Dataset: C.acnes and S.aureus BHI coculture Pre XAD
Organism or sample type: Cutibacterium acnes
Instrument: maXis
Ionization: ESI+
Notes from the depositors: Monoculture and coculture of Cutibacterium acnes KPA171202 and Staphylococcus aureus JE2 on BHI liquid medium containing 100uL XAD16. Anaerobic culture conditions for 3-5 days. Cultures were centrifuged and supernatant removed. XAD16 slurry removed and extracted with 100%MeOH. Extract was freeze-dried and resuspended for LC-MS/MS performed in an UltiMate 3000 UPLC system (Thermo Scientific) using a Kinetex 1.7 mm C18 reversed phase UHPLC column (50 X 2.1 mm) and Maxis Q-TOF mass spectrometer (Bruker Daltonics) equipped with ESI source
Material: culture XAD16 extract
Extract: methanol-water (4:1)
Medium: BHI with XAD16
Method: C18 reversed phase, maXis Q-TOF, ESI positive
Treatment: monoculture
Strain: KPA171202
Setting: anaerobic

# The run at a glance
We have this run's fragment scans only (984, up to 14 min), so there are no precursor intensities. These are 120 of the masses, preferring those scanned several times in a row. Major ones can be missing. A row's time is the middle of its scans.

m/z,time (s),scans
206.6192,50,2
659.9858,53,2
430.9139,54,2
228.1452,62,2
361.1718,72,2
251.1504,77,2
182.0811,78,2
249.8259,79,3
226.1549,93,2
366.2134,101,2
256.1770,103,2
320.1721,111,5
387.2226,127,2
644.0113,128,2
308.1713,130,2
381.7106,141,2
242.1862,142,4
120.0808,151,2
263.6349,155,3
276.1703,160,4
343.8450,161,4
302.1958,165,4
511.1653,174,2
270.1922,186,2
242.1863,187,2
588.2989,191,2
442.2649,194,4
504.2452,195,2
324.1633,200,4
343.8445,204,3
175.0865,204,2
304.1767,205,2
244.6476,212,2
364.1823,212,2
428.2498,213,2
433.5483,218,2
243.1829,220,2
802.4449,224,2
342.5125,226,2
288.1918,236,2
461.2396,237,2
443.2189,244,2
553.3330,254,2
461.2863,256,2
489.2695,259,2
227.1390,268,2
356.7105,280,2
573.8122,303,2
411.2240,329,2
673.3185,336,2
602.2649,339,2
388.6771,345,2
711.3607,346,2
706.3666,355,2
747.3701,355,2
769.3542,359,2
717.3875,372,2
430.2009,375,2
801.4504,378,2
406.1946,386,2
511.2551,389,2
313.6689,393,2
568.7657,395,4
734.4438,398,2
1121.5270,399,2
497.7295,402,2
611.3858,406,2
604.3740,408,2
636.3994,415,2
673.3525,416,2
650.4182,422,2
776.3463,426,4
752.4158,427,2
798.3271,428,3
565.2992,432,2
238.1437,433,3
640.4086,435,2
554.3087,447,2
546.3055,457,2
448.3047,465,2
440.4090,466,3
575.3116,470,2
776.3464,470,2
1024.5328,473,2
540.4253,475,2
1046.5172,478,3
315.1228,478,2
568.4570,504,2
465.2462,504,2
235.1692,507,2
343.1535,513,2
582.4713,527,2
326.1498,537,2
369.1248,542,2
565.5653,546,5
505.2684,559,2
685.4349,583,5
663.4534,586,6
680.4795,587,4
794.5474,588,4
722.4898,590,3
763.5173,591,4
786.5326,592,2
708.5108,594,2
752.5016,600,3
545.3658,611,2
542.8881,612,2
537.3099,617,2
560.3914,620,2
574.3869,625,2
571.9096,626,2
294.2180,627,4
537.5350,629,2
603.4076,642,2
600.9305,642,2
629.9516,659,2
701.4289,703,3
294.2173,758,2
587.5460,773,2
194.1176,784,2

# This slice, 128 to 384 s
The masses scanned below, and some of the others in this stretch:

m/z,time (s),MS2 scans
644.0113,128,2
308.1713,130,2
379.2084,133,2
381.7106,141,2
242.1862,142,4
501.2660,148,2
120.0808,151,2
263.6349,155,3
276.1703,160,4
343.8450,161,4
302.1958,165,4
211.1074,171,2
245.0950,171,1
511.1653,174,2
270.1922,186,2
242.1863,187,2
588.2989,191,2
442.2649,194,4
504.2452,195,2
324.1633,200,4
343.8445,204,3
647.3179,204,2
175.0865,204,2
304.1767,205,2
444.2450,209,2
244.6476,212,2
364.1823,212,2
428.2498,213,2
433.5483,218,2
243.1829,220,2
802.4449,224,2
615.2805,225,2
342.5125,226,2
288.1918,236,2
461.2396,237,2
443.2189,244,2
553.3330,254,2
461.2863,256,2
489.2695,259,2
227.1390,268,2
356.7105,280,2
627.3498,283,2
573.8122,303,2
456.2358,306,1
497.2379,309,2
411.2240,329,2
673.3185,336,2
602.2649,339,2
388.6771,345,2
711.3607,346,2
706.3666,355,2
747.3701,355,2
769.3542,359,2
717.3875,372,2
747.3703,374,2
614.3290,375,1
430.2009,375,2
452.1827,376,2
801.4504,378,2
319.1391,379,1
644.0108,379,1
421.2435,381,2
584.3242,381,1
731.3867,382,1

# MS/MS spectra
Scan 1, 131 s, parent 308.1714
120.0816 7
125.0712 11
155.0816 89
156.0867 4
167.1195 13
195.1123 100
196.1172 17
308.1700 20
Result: By mass alone: 155.0816 C7H11N2O2+, 125.0712 C6H9N2O+. Candidate ion formulas, none certain: C14H22N5O3+, score 0.23. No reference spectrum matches.

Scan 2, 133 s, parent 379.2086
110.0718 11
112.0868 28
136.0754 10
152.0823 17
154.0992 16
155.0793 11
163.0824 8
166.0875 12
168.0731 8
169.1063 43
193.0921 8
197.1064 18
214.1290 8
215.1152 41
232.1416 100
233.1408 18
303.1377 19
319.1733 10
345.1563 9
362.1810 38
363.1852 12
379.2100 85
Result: Tentatively Arg-Gly-Phe, NC(N)=NCCCC(N)C(=O)NCC(=O)NC(Cc1ccccc1)C(=O)O or a related isomer (C17H26N6O4, [M+H]+). Confidence 0.68.
Fragment ions: 110.0718 = C5H8N3+; 112.0868 = C5H10N3+; 136.0754 = C8H10NO+; 152.0823 = C7H10N3O+; 155.0793 = C5H9N5O+•; 163.0824 = C4H11N4O3+; 193.0921 = C5H13N4O4+; 197.1064 = C13H13N2+; 214.1290 = C8H16N5O2+; 233.1408 = C14H19NO2+•; 362.1810 = C17H24N5O4+ loss of NH3; 379.2100 = precursor

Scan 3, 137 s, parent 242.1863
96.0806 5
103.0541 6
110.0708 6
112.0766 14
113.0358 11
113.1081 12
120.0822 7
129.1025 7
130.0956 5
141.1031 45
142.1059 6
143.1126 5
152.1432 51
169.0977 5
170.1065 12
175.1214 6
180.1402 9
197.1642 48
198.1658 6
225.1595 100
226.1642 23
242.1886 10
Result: C12H24N3O2+; most likely C12H23N3O2 as [M+H]+. No structure assigned. Confidence 0.84.
Fragment ions: 96.0806 = C6H10N+; 103.0541 = C8H7+; 110.0708 = C5H8N3+; 112.0766 = C6H10NO+; 113.1081 = C6H13N2+; 129.1025 = C6H13N2O+; 141.1031 = C7H13N2O+; 152.1432 = C10H18N+ loss of C2H6N2O2; 169.0977 = C8H13N2O2+ loss of C4H11N; 197.1642 = C11H21N2O+ loss of CH3NO; 225.1595 = C12H21N2O2+ loss of NH3; 242.1886 = precursor
Possible structures for C12H23N3O2 [M+H]+ (probability): 3-(4-aminobutyl)-6-(2-methylpropyl)piperazine-2,5-dione, CC(C)CC1NC(=O)C(CCCCN)NC1=O, p=0.25; 3-(4-aminobutyl)-6-[(2S)-butan-2-yl]piperazine-2,5-dione, CCC(C)C1NC(=O)C(CCCCN)NC1=O (in silico), p=0.06; other, p=0.69

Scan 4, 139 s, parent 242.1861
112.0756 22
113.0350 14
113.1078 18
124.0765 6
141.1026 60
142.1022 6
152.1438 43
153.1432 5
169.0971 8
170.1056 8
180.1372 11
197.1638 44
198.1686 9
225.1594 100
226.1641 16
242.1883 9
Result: C12H24N3O2+; most likely C12H23N3O2 as [M+H]+. No structure assigned. Confidence 0.85.
Fragment ions: 112.0756 = C6H10NO+; 113.0350 = C4H5N2O2+; 113.1078 = C6H13N2+; 124.0765 = C7H10NO+; 141.1026 = C7H13N2O+; 152.1438 = C10H18N+ loss of C2H6N2O2; 169.0971 = C8H13N2O2+ loss of C4H11N; 197.1638 = C11H21N2O+ loss of CH3NO; 225.1594 = C12H21N2O2+ loss of NH3; 242.1883 = precursor
Possible structures for C12H23N3O2 [M+H]+ (probability): 3-(4-aminobutyl)-6-(2-methylpropyl)piperazine-2,5-dione, CC(C)CC1NC(=O)C(CCCCN)NC1=O, p=0.25; 3-(4-aminobutyl)-6-[(2S)-butan-2-yl]piperazine-2,5-dione, CCC(C)C1NC(=O)C(CCCCN)NC1=O (in silico), p=0.06; other, p=0.69

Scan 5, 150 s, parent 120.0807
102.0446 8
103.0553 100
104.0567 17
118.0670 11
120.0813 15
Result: Composition C8H10N+; not identified further. This scan alone may not settle the call.

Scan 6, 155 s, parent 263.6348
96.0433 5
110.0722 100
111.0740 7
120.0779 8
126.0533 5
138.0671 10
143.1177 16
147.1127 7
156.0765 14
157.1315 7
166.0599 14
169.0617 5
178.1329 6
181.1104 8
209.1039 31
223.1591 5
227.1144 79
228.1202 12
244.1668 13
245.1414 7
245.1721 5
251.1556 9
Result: No formula scored well. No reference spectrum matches.

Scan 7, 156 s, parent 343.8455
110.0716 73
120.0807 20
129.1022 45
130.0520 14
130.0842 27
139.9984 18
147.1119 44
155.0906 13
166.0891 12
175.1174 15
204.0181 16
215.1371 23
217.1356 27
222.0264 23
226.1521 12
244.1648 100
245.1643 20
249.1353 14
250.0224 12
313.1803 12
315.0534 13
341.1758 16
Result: By mass alone: 129.1022 C6H13N2O+, 120.0807 C8H10N+. Possible markers: 120.0807 (phenylalanine immonium). No formula scored well. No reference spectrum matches.

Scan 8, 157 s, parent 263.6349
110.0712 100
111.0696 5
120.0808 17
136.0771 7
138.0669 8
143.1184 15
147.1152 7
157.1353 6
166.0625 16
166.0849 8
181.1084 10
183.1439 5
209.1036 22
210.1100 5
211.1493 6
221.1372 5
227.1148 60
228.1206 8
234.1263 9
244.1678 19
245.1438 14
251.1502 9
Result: No formula scored well. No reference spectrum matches.

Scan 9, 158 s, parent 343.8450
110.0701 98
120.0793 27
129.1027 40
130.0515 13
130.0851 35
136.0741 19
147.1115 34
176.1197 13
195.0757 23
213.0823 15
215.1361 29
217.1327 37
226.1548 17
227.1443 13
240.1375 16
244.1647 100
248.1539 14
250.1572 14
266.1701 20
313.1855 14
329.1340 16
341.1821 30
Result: By mass alone: 129.1027 C6H13N2O+. No formula scored well. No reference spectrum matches.

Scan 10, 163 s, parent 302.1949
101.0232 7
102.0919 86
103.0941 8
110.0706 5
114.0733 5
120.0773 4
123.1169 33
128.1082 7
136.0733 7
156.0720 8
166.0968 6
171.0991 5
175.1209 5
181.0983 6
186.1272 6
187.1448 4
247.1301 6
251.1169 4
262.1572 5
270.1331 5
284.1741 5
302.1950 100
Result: Ion formula probably C15H28NO5+. This scan alone may not settle the call. Confidence 0.81.
Fragment ions: 101.0232 = C4H5O3+; 102.0919 = C5H12NO+; 123.1169 = C9H15+; 186.1272 = C13H16N+; 302.1950 = precursor
Possible structures for C15H27NO5 [M+H]+ (probability): CCON1C(C)(C)CC(OC(=O)CCC(=O)O)CC1(C)C, p=0.07; CC1(C)CC(OC(=O)CCC(=O)O)CC(C)(C)N1CCO, p=0.07; other, p=0.86

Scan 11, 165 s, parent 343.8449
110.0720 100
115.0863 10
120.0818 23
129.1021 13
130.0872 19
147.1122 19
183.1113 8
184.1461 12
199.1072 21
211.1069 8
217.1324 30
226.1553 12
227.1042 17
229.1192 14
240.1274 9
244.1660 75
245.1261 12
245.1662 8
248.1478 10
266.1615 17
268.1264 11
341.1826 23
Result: By mass alone: 129.1021 C6H13N2O+, 115.0863 C5H11N2O+. No formula scored well. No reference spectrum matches.

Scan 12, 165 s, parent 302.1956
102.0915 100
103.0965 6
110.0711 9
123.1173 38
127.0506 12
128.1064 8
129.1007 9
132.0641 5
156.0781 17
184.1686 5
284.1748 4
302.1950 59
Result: Ion formula probably C15H28NO5+. Confidence 0.84.
Fragment ions: 102.0915 = C5H12NO+; 123.1173 = C9H15+; 128.1064 = C7H14NO+; 184.1686 = C11H22NO+; 302.1950 = precursor
Possible structures for C15H27NO5 [M+H]+ (probability): CC1(C)CC(OC(=O)CCC(=O)O)CC(C)(C)N1CCO, p=0.15; CCON1C(C)(C)CC(OC(=O)CCC(=O)O)CC1(C)C, p=0.10; other, p=0.75

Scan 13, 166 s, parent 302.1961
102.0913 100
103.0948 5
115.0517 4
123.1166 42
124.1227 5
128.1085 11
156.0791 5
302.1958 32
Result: Ion formula probably C15H28NO5+. This scan alone may not settle the call. Confidence 0.89.
Fragment ions: 102.0913 = C5H12NO+; 123.1166 = C9H15+; 302.1958 = precursor
Possible structures for C15H27NO5 [M+H]+ (probability): CC1(C)CC(OC(=O)CCC(=O)O)CC(C)(C)N1CCO, p=0.11; CCON1C(C)(C)CC(OC(=O)CCC(=O)O)CC1(C)C, p=0.11; other, p=0.78

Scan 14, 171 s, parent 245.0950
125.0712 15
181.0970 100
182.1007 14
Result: Tentatively Cyclo(L-Pro-OMet), C[S+]([O-])CCC1NC(=O)C2CCCN2C1=O or a related isomer (C10H16N2O3S, [M+H]+). Confidence 0.63.
Fragment ions: 125.0712 = C6H9N2O+; 181.0970 = C9H13N2O2+ loss of CH4OS

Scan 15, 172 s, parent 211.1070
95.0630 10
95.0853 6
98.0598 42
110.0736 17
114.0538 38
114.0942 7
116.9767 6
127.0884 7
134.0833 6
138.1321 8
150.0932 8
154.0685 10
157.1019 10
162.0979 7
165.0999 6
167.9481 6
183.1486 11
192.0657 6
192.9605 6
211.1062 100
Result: Ion formula probably C10H15N2O3+. This scan alone may not settle the call.

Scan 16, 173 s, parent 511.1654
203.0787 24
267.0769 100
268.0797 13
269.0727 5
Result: Elutes with scan 14, and together they fit one molecule, C10H16N2O3S, as [M+H]+ there and [2M+Na]+ here. That would make the ion C20H32N4NaO6S2+.
Fragment ions: 203.0787 = C9H12N2NaO2+

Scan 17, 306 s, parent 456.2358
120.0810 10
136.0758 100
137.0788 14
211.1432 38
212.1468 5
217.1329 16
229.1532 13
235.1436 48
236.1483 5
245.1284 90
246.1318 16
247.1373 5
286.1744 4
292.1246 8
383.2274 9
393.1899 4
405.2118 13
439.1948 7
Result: By mass alone: 136.0758 C8H10NO+, 120.0810 C8H10N+. Possible markers: 136.0758 (tyrosine immonium). No formula scored well. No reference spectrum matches.

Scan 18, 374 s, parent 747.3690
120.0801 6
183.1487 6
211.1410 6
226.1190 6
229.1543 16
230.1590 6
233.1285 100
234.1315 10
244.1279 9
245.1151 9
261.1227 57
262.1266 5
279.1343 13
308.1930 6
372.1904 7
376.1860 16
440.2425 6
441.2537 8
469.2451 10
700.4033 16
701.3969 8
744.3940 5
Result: C39H51N6O9+; most likely C39H50N6O9 as [M+H]+. No structure assigned. This scan alone may not settle the call. Confidence 0.84.
Fragment ions: 120.0801 = C8H10N+; 183.1487 = C10H19N2O+; 226.1190 = C10H16N3O3+; 229.1543 = C11H21N2O3+; 233.1285 = C13H17N2O2+; 245.1151 = C11H13N6O+; 261.1227 = C14H17N2O3+; 308.1930 = C11H26N5O5+; 376.1860 = C19H26N3O5+; 469.2451 = C25H33N4O5+

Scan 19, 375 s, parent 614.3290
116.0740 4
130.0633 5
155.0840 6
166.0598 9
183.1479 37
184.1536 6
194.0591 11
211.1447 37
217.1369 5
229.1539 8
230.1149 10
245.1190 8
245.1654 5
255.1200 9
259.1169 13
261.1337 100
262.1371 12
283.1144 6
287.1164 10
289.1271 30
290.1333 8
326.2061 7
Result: Ion formula probably C30H44N7O7+. Confidence 0.57.
Fragment ions: 194.0591 = C13H8NO+; 211.1447 = C11H19N2O2+; 229.1539 = C11H21N2O3+; 230.1149 = C10H12N7+; 245.1654 = C15H21N2O+; 255.1200 = C9H15N6O3+; 259.1169 = C12H19O6+; 283.1144 = C10H15N6O4+; 287.1164 = C17H13N5+•; 289.1271 = C13H21O7+

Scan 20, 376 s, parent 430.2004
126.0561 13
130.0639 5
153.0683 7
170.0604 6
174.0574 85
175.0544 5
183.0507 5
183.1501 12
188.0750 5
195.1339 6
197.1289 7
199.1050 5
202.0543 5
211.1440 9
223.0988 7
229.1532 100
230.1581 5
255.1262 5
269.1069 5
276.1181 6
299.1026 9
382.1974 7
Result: Ion formula probably C19H32N3O6S+.

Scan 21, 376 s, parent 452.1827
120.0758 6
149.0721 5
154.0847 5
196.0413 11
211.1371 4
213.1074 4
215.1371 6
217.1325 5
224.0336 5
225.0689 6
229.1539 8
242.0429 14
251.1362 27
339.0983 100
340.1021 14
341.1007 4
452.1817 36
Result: C19H31N3NaO6S+; most likely C19H31N3O6S as [M+Na]+. No structure assigned. Confidence 0.86.
Fragment ions: 120.0758 = C3H10N3O2+; 154.0847 = C6H13NNaO2+; 213.1074 = C6H17N2O6+; 215.1371 = C8H20N2NaO3+; 217.1325 = C13H17N2O+; 229.1539 = C11H21N2O3+; 251.1362 = C11H20N2NaO3+; 339.0983 = C13H20N2NaO5S+; 452.1817 = precursor

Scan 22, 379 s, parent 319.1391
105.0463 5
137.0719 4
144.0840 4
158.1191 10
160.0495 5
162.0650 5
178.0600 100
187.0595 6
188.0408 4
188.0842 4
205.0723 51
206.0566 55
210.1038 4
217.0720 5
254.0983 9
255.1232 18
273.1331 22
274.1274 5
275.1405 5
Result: C15H19N4O4+; most likely C15H18N4O4 as [M+H]+. No structure assigned. This scan alone may not settle the call. Confidence 0.89.
Fragment ions: 160.0495 = C8H6N3O+; 205.0723 = C9H9N4O2+; 206.0566 = C9H8N3O3+; 217.0720 = C10H9N4O2+; 255.1232 = C14H15N4O+ loss of CH2O2 + H2O

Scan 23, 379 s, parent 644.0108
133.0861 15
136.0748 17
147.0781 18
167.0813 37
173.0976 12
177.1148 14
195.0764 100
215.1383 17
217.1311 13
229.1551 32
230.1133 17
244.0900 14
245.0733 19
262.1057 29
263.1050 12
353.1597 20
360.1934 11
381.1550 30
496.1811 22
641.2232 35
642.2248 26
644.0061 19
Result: By mass alone: 167.0813 C8H11N2O2+, 133.0861 C6H13O3+. Possible markers: 133.0861 (polyethylene glycol unit). No formula scored well. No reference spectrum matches.

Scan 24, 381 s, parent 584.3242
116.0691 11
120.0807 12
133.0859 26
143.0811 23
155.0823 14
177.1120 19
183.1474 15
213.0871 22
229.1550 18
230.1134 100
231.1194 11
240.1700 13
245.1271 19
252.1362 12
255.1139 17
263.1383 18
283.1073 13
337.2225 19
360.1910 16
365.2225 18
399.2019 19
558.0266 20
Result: By mass alone: 143.0811 C6H11N2O2+, 133.0859 C6H13O3+, 120.0807 C8H10N+. Possible markers: 133.0859 (polyethylene glycol unit). No formula scored well. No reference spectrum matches.

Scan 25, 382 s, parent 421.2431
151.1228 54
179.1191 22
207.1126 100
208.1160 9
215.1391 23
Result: C21H33N4O5+; most likely C21H32N4O5 as [M+H]+. No structure assigned. Confidence 0.83.
Fragment ions: 151.1228 = C9H15N2+; 207.1126 = C11H15N2O2+; 215.1391 = C10H19N2O3+

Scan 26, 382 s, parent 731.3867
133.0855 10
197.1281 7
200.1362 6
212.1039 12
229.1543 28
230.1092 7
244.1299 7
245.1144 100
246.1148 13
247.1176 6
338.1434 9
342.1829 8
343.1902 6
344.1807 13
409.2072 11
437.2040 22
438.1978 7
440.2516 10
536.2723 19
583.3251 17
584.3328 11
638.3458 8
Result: No formula scored well. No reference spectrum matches.

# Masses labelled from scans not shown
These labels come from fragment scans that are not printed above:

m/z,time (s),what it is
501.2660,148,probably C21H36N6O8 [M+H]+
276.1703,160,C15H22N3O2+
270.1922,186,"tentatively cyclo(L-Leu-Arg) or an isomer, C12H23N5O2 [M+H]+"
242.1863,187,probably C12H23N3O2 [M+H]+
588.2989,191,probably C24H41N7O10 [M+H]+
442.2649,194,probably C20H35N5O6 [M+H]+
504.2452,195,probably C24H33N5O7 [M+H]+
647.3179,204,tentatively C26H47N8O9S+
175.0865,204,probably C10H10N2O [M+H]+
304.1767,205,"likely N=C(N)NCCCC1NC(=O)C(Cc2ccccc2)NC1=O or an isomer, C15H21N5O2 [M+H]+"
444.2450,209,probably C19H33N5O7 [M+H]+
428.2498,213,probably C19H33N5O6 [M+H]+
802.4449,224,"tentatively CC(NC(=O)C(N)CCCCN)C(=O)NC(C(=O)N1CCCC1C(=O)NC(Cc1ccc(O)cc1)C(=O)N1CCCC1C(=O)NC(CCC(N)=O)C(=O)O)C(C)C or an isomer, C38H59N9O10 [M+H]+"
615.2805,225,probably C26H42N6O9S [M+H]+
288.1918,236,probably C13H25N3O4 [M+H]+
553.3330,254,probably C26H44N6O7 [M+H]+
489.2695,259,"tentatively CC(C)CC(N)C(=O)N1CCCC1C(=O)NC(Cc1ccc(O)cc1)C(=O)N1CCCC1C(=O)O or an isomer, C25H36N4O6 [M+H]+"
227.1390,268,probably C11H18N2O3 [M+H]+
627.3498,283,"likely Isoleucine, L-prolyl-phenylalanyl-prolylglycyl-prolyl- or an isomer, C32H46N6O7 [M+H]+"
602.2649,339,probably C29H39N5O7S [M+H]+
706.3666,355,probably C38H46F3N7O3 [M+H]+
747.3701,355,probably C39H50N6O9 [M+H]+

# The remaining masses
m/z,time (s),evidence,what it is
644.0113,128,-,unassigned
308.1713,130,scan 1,unassigned
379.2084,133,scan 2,"tentatively Arg-Gly-Phe or an isomer, C17H26N6O4 [M+H]+"
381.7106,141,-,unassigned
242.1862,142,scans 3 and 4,probably C12H23N3O2 [M+H]+
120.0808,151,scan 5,probably C8H10N+
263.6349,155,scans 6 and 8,unassigned
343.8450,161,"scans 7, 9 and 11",unassigned
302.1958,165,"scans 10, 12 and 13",tentatively C15H28NO5+
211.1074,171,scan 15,tentatively C10H15N2O3+
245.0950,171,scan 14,"tentatively Cyclo(L-Pro-OMet) or an isomer, C10H16N2O3S [M+H]+"
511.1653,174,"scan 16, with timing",probably [2M+Na]+ of the molecule that gives 245.0950 (tentatively Cyclo(L-Pro-OMet) or an isomer)
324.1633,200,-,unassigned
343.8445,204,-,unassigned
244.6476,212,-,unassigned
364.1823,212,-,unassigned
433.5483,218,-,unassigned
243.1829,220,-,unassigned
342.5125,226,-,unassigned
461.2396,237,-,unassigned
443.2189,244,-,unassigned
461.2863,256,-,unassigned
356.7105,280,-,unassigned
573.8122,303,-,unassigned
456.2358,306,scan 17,unassigned
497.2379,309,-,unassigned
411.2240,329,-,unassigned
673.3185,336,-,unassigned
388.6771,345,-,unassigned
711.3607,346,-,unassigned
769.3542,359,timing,probably [M+Na]+ of the molecule that gives 747.3701 (C39H50N6O9)
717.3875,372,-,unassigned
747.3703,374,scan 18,probably C39H50N6O9 [M+H]+
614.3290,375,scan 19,tentatively C30H44N7O7+
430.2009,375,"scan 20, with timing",probably [M+H]+ of the molecule that gives 452.1827 (C19H31N3O6S)
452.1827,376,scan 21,probably C19H31N3O6S [M+Na]+
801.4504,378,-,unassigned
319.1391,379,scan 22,probably C15H18N4O4 [M+H]+
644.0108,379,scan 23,unassigned
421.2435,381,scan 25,probably C21H32N4O5 [M+H]+
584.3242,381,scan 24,unassigned
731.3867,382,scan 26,unassigned

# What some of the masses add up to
- At 171 s, 2 masses probably come from one molecule, tentatively Cyclo(L-Pro-OMet) or an isomer (C10H16N2O3S): 245.0950 [M+H]+ and 511.1653 [2M+Na]+.
- At 355 s, 2 masses probably come from one molecule, C39H50N6O9: 747.3701 [M+H]+ and 769.3542 [M+Na]+.
- At 376 s, 2 masses probably come from one molecule, C19H31N3O6S: 452.1827 [M+Na]+ and 430.2009 [M+H]+.